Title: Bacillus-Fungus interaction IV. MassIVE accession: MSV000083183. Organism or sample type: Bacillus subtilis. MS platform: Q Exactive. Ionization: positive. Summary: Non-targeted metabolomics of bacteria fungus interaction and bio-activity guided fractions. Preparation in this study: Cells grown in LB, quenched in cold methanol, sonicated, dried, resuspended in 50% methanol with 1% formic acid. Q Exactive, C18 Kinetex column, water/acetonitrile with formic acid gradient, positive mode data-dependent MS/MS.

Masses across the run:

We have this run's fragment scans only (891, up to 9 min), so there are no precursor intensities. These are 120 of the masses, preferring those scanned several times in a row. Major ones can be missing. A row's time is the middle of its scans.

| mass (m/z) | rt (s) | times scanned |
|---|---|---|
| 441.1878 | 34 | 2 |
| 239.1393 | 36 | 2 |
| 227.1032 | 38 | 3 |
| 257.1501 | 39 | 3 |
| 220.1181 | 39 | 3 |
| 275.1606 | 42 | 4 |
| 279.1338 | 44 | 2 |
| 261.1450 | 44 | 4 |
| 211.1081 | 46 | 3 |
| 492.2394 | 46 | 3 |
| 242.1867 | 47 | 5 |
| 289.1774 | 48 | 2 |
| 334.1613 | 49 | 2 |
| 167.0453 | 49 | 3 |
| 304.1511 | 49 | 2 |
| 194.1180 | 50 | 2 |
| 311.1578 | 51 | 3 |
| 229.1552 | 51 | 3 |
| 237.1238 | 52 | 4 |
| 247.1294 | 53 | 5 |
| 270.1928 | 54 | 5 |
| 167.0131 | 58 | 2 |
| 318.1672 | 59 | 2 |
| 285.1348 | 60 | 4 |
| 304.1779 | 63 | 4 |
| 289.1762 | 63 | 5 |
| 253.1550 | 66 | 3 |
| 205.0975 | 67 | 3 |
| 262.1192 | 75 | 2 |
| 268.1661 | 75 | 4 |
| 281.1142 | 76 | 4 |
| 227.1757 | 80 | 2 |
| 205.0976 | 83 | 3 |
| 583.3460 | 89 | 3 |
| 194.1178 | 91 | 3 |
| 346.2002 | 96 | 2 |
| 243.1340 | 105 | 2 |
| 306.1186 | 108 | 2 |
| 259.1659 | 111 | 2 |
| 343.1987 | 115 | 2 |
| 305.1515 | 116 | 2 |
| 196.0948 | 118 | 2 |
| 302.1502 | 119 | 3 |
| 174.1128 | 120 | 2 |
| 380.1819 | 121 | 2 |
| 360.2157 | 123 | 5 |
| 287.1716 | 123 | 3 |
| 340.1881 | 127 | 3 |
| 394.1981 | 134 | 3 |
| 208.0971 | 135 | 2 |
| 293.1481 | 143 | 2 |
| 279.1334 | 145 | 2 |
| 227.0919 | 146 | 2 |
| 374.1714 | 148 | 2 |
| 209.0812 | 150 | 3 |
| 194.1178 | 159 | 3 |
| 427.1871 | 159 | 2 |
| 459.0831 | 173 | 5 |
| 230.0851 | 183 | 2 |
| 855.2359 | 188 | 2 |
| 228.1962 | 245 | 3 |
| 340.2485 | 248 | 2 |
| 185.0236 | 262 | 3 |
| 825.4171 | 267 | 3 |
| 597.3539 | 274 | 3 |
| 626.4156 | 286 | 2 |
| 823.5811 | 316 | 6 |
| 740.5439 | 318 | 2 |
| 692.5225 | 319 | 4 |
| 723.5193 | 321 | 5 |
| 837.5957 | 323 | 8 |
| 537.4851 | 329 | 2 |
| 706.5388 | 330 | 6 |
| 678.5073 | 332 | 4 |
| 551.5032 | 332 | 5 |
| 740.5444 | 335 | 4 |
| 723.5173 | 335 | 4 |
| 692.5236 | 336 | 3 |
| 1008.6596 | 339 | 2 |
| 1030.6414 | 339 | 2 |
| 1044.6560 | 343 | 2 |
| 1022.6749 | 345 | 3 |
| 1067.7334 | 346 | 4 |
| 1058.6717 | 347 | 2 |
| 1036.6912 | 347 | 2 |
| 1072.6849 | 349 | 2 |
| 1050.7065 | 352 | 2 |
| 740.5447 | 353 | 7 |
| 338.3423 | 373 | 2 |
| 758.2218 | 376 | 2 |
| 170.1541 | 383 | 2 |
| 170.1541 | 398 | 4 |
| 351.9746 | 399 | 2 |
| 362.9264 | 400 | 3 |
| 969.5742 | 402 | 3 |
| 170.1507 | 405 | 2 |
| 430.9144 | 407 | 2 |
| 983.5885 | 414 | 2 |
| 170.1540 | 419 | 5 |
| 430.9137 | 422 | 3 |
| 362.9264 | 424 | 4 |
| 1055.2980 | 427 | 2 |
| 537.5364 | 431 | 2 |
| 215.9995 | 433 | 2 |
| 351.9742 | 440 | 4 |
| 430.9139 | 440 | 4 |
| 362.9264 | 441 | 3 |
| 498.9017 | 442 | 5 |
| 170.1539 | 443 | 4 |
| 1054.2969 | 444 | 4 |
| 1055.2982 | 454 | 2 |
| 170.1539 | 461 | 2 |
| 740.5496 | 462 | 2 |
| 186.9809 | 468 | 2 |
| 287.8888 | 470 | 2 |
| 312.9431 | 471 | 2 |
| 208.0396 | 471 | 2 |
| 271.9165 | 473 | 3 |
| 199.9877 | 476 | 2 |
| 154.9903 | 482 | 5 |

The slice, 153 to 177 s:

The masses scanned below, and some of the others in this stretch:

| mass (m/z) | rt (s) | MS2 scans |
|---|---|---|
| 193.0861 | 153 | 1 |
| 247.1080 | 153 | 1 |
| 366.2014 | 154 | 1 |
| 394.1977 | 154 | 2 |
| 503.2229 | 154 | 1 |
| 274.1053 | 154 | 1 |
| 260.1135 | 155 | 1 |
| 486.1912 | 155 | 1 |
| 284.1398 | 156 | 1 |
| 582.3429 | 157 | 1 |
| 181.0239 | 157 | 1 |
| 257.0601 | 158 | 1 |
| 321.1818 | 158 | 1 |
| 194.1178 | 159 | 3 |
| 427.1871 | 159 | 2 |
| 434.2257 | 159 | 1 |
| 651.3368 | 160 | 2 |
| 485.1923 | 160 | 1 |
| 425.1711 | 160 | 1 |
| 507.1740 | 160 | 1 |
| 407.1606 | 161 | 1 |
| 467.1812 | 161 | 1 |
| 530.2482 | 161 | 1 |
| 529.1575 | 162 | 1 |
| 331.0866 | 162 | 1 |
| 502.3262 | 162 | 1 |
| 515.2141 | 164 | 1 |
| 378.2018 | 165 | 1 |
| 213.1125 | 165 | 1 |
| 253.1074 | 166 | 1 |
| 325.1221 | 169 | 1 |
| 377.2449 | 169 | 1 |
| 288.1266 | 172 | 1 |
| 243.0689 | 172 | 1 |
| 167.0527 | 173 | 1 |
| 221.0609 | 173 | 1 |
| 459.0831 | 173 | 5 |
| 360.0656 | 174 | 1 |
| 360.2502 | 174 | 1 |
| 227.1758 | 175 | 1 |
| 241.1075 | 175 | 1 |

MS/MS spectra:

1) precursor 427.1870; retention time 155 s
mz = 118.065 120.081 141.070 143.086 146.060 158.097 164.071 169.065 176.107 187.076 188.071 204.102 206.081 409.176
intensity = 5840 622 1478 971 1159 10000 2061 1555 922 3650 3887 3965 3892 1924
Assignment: C23H27N2O6+; most likely C23H26N2O6 as [M+H]+. No structure assigned. Confidence 0.94. Class: Carboxylic acids and derivatives.
Peak assignments:
- 409.176 C23H25N2O5+ (H2O lost)
- 206.081 C11H12NO3+
- 204.102 C12H14NO2+
- 188.071 C11H10NO2+
- 187.076 C12H11O2+
- 176.107 C11H14NO+
- 169.065 C12H9O+
- 164.071 C9H10NO2+
- 158.097 C11H12N+
- 146.060 C9H8NO+
- 143.086 C11H11+
- 141.070 C11H9+
- 120.081 C8H10N+
- 118.065 C8H8N+

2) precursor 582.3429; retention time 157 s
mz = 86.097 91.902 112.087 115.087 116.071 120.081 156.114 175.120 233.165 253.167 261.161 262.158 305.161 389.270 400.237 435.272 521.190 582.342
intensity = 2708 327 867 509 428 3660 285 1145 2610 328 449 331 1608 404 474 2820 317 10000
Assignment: Low-mass fragments fit 120.081 C8H10N+, 116.071 C5H10NO2+, 115.087 C5H11N2O+, 112.087 C5H10N3+, 86.097 C5H12N+.

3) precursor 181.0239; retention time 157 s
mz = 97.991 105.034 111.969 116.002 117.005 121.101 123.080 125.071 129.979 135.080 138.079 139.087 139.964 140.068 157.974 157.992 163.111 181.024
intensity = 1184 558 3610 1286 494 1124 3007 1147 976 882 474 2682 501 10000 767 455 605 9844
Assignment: No annotation.

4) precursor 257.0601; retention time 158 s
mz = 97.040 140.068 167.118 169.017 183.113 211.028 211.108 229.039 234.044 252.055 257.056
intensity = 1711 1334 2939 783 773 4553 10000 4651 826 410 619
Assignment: Low-mass fragments fit 97.040 C4H5N2O+.

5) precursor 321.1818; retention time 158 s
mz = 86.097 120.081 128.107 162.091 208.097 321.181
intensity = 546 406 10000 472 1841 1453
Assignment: C17H25N2O4+; most likely C17H24N2O4 as [M+H]+. No structure assigned. Confidence 0.94. Class: Carboxylic acids and derivatives.
Chance of each structure for C17H24N2O4 [M+H]+:
- CC(=O)NC(CC(C)C)C(=O)NC(Cc1ccccc1)C(=O)O (14%)
- other (86%)
Peak assignments:
- 321.181 C17H25N2O4+ (precursor)
- 208.097 C11H14NO3+ (C6H11NO lost)
- 162.091 C10H12NO+ (C7H13NO3 lost)
- 128.107 C7H14NO+ (C10H11NO3 lost)
- 120.081 C8H10N+
- 86.097 C5H12N+

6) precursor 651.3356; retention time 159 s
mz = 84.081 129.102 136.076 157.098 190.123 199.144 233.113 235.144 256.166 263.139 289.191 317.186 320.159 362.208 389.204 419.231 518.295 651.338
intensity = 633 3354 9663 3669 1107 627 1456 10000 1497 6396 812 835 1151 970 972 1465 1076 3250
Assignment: C30H47N6O10+; most likely C30H46N6O10 as [M+H]+. No structure assigned. Confidence 0.99. Class: Carboxylic acids and derivatives.
Chance of each structure for C30H46N6O10 [M+H]+:
- CC(C)C(NC(=O)CNC(=O)C(NC(=O)C(NC(=O)C(N)Cc1ccc(O)cc1)C(C)C)C(C)C)C(=O)NC(CC(=O)O)C(=O)O (in silico) (22%)
- other (78%)
Peak assignments:
- 651.338 C30H47N6O10+ (precursor)
- 389.204 C16H29N4O7+
- 362.208 C19H28N3O4+
- 317.186 C18H25N2O3+
- 289.191 C17H25N2O2+
- 263.139 C14H19N2O3+
- 256.166 C12H22N3O3+
- 235.144 C13H19N2O2+
- 233.113 C9H17N2O5+
- 199.144 C10H19N2O2+
- 190.123 C12H16NO+
- 157.098 C7H13N2O2+
- 136.076 C8H10NO+
- 129.102 C6H13N2O+
- 84.081 C5H10N+

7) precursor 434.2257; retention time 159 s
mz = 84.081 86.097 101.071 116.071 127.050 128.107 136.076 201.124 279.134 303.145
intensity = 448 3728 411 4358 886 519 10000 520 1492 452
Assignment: Low-mass fragments fit 136.076 C8H10NO+, 128.107 C7H14NO+, 127.050 C5H7N2O2+, 116.071 C5H10NO2+, 86.097 C5H12N+.

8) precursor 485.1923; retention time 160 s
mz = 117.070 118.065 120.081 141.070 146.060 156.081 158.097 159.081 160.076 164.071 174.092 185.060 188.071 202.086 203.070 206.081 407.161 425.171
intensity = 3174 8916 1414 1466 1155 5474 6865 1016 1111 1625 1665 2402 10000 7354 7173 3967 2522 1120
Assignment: Tentatively CC(=O)OC(c1ccccc1)C(NC(=O)C1(N)CCC(O)(c2ccccc2)C1OC(C)=O)C(=O)O or a related isomer (C25H28N2O8, [M+H]+). Confidence 0.52. Class: Carboxylic acids and derivatives.
Chance of each structure for C25H28N2O8 [M+H]+:
- CC(=O)OC(c1ccccc1)C(NC(=O)C1(N)CCC(O)(c2ccccc2)C1OC(C)=O)C(=O)O (38%)
- other (62%)
Peak assignments:
- 425.171 C23H25N2O6+ (C2H4O2 lost)
- 407.161 C23H23N2O5+ (C2H6O3 lost)
- 206.081 C11H12NO3+
- 203.070 C12H11O3+
- 202.086 C12H12NO2+
- 188.071 C11H10NO2+
- 185.060 C12H9O2+
- 174.092 C11H12NO+
- 164.071 C9H10NO2+
- 160.076 C10H10NO+
- 159.081 C11H11O+
- 158.097 C11H12N+
- 156.081 C11H10N+
- 146.060 C9H8NO+
- 141.070 C11H9+
- 120.081 C8H10N+
- 118.065 C8H8N+
- 117.070 C9H9+

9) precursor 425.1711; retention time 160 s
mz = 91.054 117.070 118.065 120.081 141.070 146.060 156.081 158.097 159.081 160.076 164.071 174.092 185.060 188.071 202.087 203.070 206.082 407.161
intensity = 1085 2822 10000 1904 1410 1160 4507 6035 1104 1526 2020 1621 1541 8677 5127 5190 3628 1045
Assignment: C23H25N2O6+; most likely C23H24N2O6 as [M+H]+. No structure assigned. Confidence 0.75. Class: Carboxylic acids and derivatives.
Peak assignments:
- 407.161 C23H23N2O5+ (H2O lost)
- 206.082 C11H12NO3+
- 203.070 C12H11O3+
- 202.087 C12H12NO2+
- 188.071 C11H10NO2+
- 185.060 C12H9O2+
- 174.092 C11H12NO+
- 164.071 C9H10NO2+
- 160.076 C10H10NO+
- 159.081 C11H11O+
- 158.097 C11H12N+
- 156.081 C11H10N+
- 146.060 C9H8NO+
- 141.070 C11H9+
- 120.081 C8H10N+
- 118.065 C8H8N+
- 117.070 C9H9+
- 91.054 C7H7+

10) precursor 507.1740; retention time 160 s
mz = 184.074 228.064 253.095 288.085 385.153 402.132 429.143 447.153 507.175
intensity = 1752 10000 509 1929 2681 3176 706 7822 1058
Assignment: Elutes with scan 8, and the two masses fit one molecule, C25H28N2O8, as [M+H]+ there and [M+Na]+ here. The ion is then C25H28N2NaO8+.
Peak assignments:
- 507.175 C25H28N2NaO8+ (precursor)
- 447.153 C23H24N2NaO6+ (C2H4O2 lost)
- 429.143 C23H22N2NaO5+ (C2H6O3 lost)
- 402.132 C22H21NNaO5+ (C3H7NO3 lost)
- 385.153 C22H22N2NaO3+ (C3H6O5 lost)
- 288.085 C13H15NNaO5+
- 253.095 C13H14N2NaO2+
- 228.064 C11H11NNaO3+

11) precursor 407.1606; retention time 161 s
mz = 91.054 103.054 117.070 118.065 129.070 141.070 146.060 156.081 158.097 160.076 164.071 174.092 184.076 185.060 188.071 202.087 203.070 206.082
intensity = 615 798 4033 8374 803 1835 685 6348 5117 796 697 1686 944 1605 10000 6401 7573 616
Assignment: Comes out with scan 9, and together they fit one molecule, C23H24N2O6, as [M+H]+ there and [M+H-H2O]+ here. That would make the ion C23H23N2O5+.
Peak assignments:
- 206.082 C11H12NO3+
- 203.070 C12H11O3+
- 202.087 C12H12NO2+
- 188.071 C11H10NO2+
- 185.060 C12H9O2+
- 184.076 C12H10NO+
- 174.092 C11H12NO+
- 164.071 C9H10NO2+
- 160.076 C10H10NO+
- 158.097 C11H12N+
- 156.081 C11H10N+
- 146.060 C9H8NO+
- 141.070 C11H9+
- 129.070 C10H9+
- 118.065 C8H8N+
- 117.070 C9H9+
- 103.054 C8H7+
- 91.054 C7H7+

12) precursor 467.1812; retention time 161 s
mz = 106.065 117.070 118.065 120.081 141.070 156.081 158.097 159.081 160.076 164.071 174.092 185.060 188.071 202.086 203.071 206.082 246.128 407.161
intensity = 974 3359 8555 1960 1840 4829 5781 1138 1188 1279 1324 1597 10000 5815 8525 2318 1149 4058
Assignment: Comes out with scan 8, and together they fit one molecule, C25H28N2O8, as [M+H]+ there and [M+H-H2O]+ here. So this ion is probably C25H27N2O7+.
Peak assignments:
- 407.161 C23H23N2O5+ (C2H4O2 lost)
- 246.128 C18H16N+
- 206.082 C11H12NO3+
- 203.071 C12H11O3+
- 202.086 C12H12NO2+
- 188.071 C11H10NO2+
- 185.060 C12H9O2+
- 174.092 C11H12NO+
- 164.071 C9H10NO2+
- 160.076 C10H10NO+
- 159.081 C11H11O+
- 158.097 C11H12N+
- 156.081 C11H10N+
- 141.070 C11H9+
- 120.081 C8H10N+
- 118.065 C8H8N+
- 117.070 C9H9+
- 106.065 C7H8N+

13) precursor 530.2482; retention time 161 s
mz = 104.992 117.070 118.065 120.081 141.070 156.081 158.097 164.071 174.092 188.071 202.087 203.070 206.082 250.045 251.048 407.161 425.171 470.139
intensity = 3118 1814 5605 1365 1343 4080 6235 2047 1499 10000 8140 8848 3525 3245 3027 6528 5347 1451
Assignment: Low-mass fragments fit 158.097 C11H12N+, 156.081 C11H10N+, 141.070 C11H9+, 120.081 C8H10N+, 118.065 C8H8N+, 117.070 C9H9+.

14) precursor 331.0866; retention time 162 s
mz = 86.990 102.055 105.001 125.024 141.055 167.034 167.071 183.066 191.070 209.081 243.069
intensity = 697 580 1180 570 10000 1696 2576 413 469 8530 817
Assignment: [M+H]+ of C14H18O7S; best candidate, uncertain: 2-hydroxyl-3-pyrenocine-thiopropanoic acid, COc1cc(=O)oc(C)c1C(=O)CC(C)SCC(O)C(=O)O. Confidence 0.64. Class: Organooxygen compounds.
Chance of each structure for C14H18O7S [M+H]+:
- 2-hydroxyl-3-pyrenocine-thiopropanoic acid, COc1cc(=O)oc(C)c1C(=O)CC(C)SCC(O)C(=O)O (64%)
- other (36%)
Peak assignments:
- 243.069 C11H15O4S+ (C3H4O3 lost)
- 209.081 C11H13O4+ (C3H6O3S lost)
- 191.070 C11H11O3+ (C3H8O4S lost)
- 183.066 C9H11O4+ (C5H8O3S lost)
- 167.071 C9H11O3+ (C5H8O4S lost)
- 167.034 C8H7O4+ (C6H12O3S lost)
- 141.055 C7H9O3+ (C7H10O4S lost)
- 125.024 C6H5O3+
- 105.001 C3H5O2S+
- 86.990 C3H3OS+

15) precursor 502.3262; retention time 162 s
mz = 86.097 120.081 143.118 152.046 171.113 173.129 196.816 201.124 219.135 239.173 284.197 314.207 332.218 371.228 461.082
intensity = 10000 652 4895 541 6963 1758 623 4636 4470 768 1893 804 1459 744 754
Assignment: C23H44N5O7+; most likely C23H43N5O7 as [M+H]+. No structure assigned. Confidence 0.97. Class: Carboxylic acids and derivatives.
Peak assignments:
- 371.228 C17H31N4O5+ (C6H13NO2 lost)
- 332.218 C15H30N3O5+ (C8H14N2O2 lost)
- 314.207 C15H28N3O4+ (C8H16N2O3 lost)
- 284.197 C14H26N3O3+
- 239.173 C8H23N4O4+
- 219.135 C9H19N2O4+
- 201.124 C9H17N2O3+
- 173.129 C8H17N2O2+
- 171.113 C8H15N2O2+
- 152.046 C6H6N3O2+
- 143.118 C7H15N2O+
- 120.081 C8H10N+
- 86.097 C5H12N+

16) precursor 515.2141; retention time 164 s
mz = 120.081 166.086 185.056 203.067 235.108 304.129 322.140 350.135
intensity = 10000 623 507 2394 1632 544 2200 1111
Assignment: C25H31N4O8+; most likely C25H30N4O8 as [M+H]+. No structure assigned. Confidence 1.00. Class: Polypeptides.
Chance of each structure for C25H30N4O8 [M+H]+:
- NC(CO)C(=O)NC(CC(=O)O)C(=O)NC(Cc1ccccc1)C(=O)NC(Cc1ccccc1)C(=O)O (in silico) (23%)
- other (77%)
Peak assignments:
- 350.135 C16H20N3O6+ (C9H11NO2 lost)
- 322.140 C15H20N3O5+ (C10H11NO3 lost)
- 304.129 C15H18N3O4+
- 235.108 C12H15N2O3+
- 203.067 C7H11N2O5+
- 185.056 C7H9N2O4+
- 166.086 C9H12NO2+
- 120.081 C8H10N+

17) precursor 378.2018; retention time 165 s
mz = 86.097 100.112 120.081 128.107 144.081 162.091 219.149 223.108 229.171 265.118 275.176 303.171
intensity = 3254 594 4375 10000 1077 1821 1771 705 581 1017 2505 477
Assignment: C19H28N3O5+; most likely C19H27N3O5 as [M+H]+. No structure assigned. Confidence 0.99.
Peak assignments:
- 303.171 C17H23N2O3+ (C2H5NO2 lost)
- 275.176 C16H23N2O2+ (C3H5NO3 lost)
- 265.118 C13H17N2O4+ (C6H11NO lost)
- 229.171 C15H21N2+ (C4H7NO5 lost)
- 223.108 C11H15N2O3+ (C8H13NO2 lost)
- 219.149 C13H19N2O+ (C6H9NO4 lost)
- 162.091 C10H12NO+
- 144.081 C10H10N+
- 128.107 C7H14NO+
- 120.081 C8H10N+
- 100.112 C6H14N+
- 86.097 C5H12N+

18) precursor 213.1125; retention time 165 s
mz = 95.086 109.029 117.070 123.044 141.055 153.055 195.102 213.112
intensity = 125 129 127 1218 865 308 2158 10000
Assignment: C11H17O4+; most likely C11H16O4 as [M+H]+. No structure assigned. Confidence 0.98.
Chance of each structure for C11H16O4 [M+H]+:
- 5-(1-hydroxybutyl)-4-methoxy-6-methyl-2H-pyran-2-one, CCCC(O)c1c(OC)cc(=O)oc1C (24%)
- CCCC(O)Cc1cc(OC)cc(=O)o1 (in silico) (4%)
- other (72%)
Peak assignments:
- 213.112 C11H17O4+ (precursor)
- 195.102 C11H15O3+ (H2O lost)
- 153.055 C8H9O3+ (C3H8O lost)
- 141.055 C7H9O3+ (C4H8O lost)
- 123.044 C7H7O2+ (C4H10O2 lost)
- 117.070 C9H9+
- 109.029 C6H5O2+ (C5H12O2 lost)
- 95.086 C7H11+ (C4H6O4 lost)

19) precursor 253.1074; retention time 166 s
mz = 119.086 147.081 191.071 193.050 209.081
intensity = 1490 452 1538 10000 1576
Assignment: C13H17O5+; most likely C13H16O5 as [M+H]+. No structure assigned. Confidence 0.99. Class: Organooxygen compounds.
Chance of each structure for C13H16O5 [M+H]+:
- 4-(3-hydroxybutanoyl)-3-methoxy-5-methylbenzoic acid, COc1cc(C(=O)O)cc(C)c1C(=O)CC(C)O (50%)
- Pyrenochaetic acid E, COc1cc(C(=O)O)cc(C)c1C(=O)CCCO (3%)
- other (47%)
Peak assignments:
- 209.081 C11H13O4+ (C2H4O lost)
- 193.050 C10H9O4+ (C3H8O lost)
- 191.071 C11H11O3+ (C2H6O2 lost)
- 147.081 C10H11O+ (C3H6O4 lost)
- 119.086 C9H11+ (C4H6O5 lost)

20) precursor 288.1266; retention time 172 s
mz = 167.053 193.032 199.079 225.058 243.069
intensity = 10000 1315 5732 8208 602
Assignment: C13H22NO4S+; most likely C13H18O4S as [M+NH4]+. No structure assigned. Confidence 0.76. Class: Thiophenes.
Peak assignments:
- 243.069 C11H15O4S+ (C2H7N lost)
- 225.058 C11H13O3S+
- 199.079 C10H15O2S+ (C3H7NO2 lost)
- 193.032 C10H9O2S+
- 167.053 C9H11OS+ (C4H11NO3 lost)

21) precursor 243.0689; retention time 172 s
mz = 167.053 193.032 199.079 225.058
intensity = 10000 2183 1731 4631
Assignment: C11H15O4S+; most likely C11H14O4S as [M+H]+. No structure assigned. Confidence 0.99.
Chance of each structure for C11H14O4S [M+H]+:
- COC(=CC(=O)O)C1=C(C)SC(C)CC1=O (44%)
- COC(=CC(=O)O)C1=C(C)SC(=O)CC1C (18%)
- 3,4-diethyl-5-methoxycarbonylthiophene-2-carboxylic acid, CCc1c(C(=O)O)sc(C(=O)OC)c1CC (3%)
- other (35%)
Peak assignments:
- 225.058 C11H13O3S+ (H2O lost)
- 199.079 C10H15O2S+ (CO2 lost)
- 193.032 C10H9O2S+
- 167.053 C9H11OS+ (C2H4O3 lost)

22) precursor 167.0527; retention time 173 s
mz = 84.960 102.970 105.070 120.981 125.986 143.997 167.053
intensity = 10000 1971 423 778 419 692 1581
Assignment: Ion formula probably C9H11OS+. A better scan would help confirm this. Some main peaks are unassigned, so the spectrum may be mixed.

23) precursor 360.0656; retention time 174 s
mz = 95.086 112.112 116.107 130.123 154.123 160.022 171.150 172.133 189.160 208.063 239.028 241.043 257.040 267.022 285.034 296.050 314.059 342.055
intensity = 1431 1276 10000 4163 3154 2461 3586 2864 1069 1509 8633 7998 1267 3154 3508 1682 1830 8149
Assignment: Composition C16H14N3O5S+; not identified further. Confidence 0.98. Class: Carboxylic acids and derivatives.
Peak assignments:
- 342.055 C16H12N3O4S+ (H2O lost)
- 314.059 C15H12N3O3S+ (CH2O2 lost)
- 296.050 C15H10N3O2S+ (CH2O2 + H2O lost)
- 285.034 C14H9N2O3S+ (C2H5NO2 lost)
- 241.043 C13H9N2OS+ (C3H5NO4 lost)
- 239.028 C13H7N2OS+ (C3H7NO4 lost)
- 208.063 C13H8N2O+•
- 160.022 C9H6NS+

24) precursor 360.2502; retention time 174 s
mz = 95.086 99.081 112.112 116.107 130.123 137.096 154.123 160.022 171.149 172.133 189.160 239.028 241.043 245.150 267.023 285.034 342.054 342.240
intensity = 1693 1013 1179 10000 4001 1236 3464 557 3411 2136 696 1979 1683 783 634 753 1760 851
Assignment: C17H34N3O5+; most likely C17H33N3O5 as [M+H]+. No structure assigned. Confidence 0.85. Class: Carboxylic acids and derivatives.
Peak assignments:
- 342.240 C17H32N3O4+ (H2O lost)
- 245.150 C11H21N2O4+ (C6H13NO lost)
- 189.160 C9H21N2O2+ (C8H13NO3 lost)
- 172.133 C9H18NO2+ (C8H16N2O3 lost)
- 171.149 C9H19N2O+ (C8H15NO4 lost)
- 154.123 C9H16NO+
- 137.096 C9H13O+
- 130.123 C7H16NO+
- 116.107 C6H14NO+
- 112.112 C7H14N+
- 99.081 C6H11O+
- 95.086 C7H11+

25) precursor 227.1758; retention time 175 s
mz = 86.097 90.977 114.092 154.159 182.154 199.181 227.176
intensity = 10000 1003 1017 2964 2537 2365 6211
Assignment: Tentatively Cyclo(L-leucyl-leucyl), CC(C)CC1NC(=O)C(CC(C)C)NC1=O or a related isomer (C12H22N2O2, [M+H]+). Confidence 0.50. Class: Carboxylic acids and derivatives.
Peak assignments:
- 227.176 C12H23N2O2+ (precursor)
- 199.181 C11H23N2O+ (CO lost)
- 182.154 C11H20NO+ (CH3NO lost)
- 154.159 C10H20N+ (C2H3NO2 lost)
- 114.092 C6H12NO+ (C6H11NO lost)
- 86.097 C5H12N+ (C7H11NO2 lost)

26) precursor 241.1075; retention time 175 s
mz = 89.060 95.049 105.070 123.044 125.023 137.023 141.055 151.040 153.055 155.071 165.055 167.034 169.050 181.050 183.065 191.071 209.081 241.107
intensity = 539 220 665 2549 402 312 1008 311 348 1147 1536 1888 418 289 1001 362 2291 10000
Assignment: C12H17O5+; most likely C12H16O5 as [M+H]+. No structure assigned. Confidence 0.94.
Chance of each structure for C12H16O5 [M+H]+:
- Pyrenocine E, COc1cc(=O)oc(C)c1C(=O)CC(C)OC (10%)
- 5-methoxycochlione B, COC1C2=C(OC(C)(C)CC2=O)C2OC2C1O (6%)
- other (84%)
Peak assignments:
- 241.107 C12H17O5+ (precursor)
- 209.081 C11H13O4+ (CH4O lost)
- 191.071 C11H11O3+
- 183.065 C9H11O4+ (C3H6O lost)
- 181.050 C9H9O4+ (C3H8O lost)
- 169.050 C8H9O4+ (C4H8O lost)
- 167.034 C8H7O4+ (C4H10O lost)
- 165.055 C9H9O3+ (C3H8O2 lost)
- 155.071 C8H11O3+ (C4H6O2 lost)
- 153.055 C8H9O3+ (C4H8O2 lost)
- 151.040 C8H7O3+ (C4H10O2 lost)
- 141.055 C7H9O3+ (C5H8O2 lost)
- 137.023 C7H5O3+ (C5H12O2 lost)
- 125.023 C6H5O3+ (C6H12O2 lost)
- 123.044 C7H7O2+ (C5H10O3 lost)
- 105.070 C8H9+ (C4H8O5 lost)
- 95.049 C6H7O+ (C6H10O4 lost)
- 89.060 C4H9O2+ (C8H8O3 lost)

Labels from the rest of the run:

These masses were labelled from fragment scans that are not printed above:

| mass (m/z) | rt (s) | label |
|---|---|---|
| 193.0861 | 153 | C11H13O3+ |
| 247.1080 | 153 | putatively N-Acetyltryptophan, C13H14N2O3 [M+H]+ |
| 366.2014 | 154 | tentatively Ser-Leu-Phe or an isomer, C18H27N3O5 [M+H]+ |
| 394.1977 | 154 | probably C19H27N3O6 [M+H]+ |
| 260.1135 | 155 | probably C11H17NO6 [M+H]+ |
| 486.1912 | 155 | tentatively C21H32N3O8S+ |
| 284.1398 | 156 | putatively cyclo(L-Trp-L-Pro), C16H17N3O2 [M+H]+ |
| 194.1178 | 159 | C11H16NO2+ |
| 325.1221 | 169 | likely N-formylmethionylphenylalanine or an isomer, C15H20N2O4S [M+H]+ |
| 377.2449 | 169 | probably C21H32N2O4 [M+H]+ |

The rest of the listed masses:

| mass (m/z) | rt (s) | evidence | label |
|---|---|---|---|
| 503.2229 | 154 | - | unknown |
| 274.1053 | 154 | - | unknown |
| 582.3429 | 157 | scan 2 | unknown |
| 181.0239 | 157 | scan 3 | unknown |
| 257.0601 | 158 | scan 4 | unknown |
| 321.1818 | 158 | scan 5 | probably C17H24N2O4 [M+H]+ |
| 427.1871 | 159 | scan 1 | probably C23H26N2O6 [M+H]+ |
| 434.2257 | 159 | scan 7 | unknown |
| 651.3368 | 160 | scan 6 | probably C30H46N6O10 [M+H]+ |
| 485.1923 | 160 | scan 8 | tentatively CC(=O)OC(c1ccccc1)C(NC(=O)C1(N)CCC(O)(c2ccccc2)C1OC(C)=O)C(=O)O or an isomer, C25H28N2O8 [M+H]+ |
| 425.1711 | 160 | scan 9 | probably C23H24N2O6 [M+H]+ |
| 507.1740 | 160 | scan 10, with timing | probably [M+Na]+ of the molecule that gives 485.1923 (C25H28N2O8) |
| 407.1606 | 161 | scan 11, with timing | probably [M+H-H2O]+ of the molecule that gives 425.1711 (C23H24N2O6) |
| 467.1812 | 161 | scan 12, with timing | probably [M+H-H2O]+ of the molecule that gives 485.1923 (C25H28N2O8) |
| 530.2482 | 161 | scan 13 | unknown |
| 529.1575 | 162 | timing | probably [M+2Na-H]+ of the molecule that gives 485.1923 (C25H28N2O8) |
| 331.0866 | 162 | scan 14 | tentatively 2-hydroxyl-3-pyrenocine-thiopropanoic acid, C14H18O7S [M+H]+ |
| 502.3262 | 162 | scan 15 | probably C23H43N5O7 [M+H]+ |
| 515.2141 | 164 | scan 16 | probably C25H30N4O8 [M+H]+ |
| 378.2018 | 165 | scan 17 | probably C19H27N3O5 [M+H]+ |
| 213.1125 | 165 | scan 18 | probably C11H16O4 [M+H]+ |
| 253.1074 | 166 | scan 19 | probably C13H16O5 [M+H]+ |
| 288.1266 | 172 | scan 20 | probably C13H18O4S [M+NH4]+ |
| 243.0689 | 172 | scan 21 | probably C11H14O4S [M+H]+ |
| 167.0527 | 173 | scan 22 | tentatively C9H11OS+ (the spectrum may be mixed) |
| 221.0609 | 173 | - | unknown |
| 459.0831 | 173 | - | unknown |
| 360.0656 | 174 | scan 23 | C16H14N3O5S+ |
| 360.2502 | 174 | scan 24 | probably C17H33N3O5 [M+H]+ |
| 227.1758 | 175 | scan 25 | tentatively Cyclo(L-leucyl-leucyl) or an isomer, C12H22N2O2 [M+H]+ |
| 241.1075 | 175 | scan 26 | probably C12H16O5 [M+H]+ |

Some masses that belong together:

- At 160 s, 4 masses probably come from one molecule, tentatively CC(=O)OC(c1ccccc1)C(NC(=O)C1(N)CCC(O)(c2ccccc2)C1OC(C)=O)C(=O)O or an isomer (C25H28N2O8): 485.1923 [M+H]+, 507.1740 [M+Na]+, 467.1812 [M+H-H2O]+ and 529.1575 [M+2Na-H]+.
- At 160 s, 2 masses probably come from one molecule, C23H24N2O6: 425.1711 [M+H]+ and 407.1606 [M+H-H2O]+.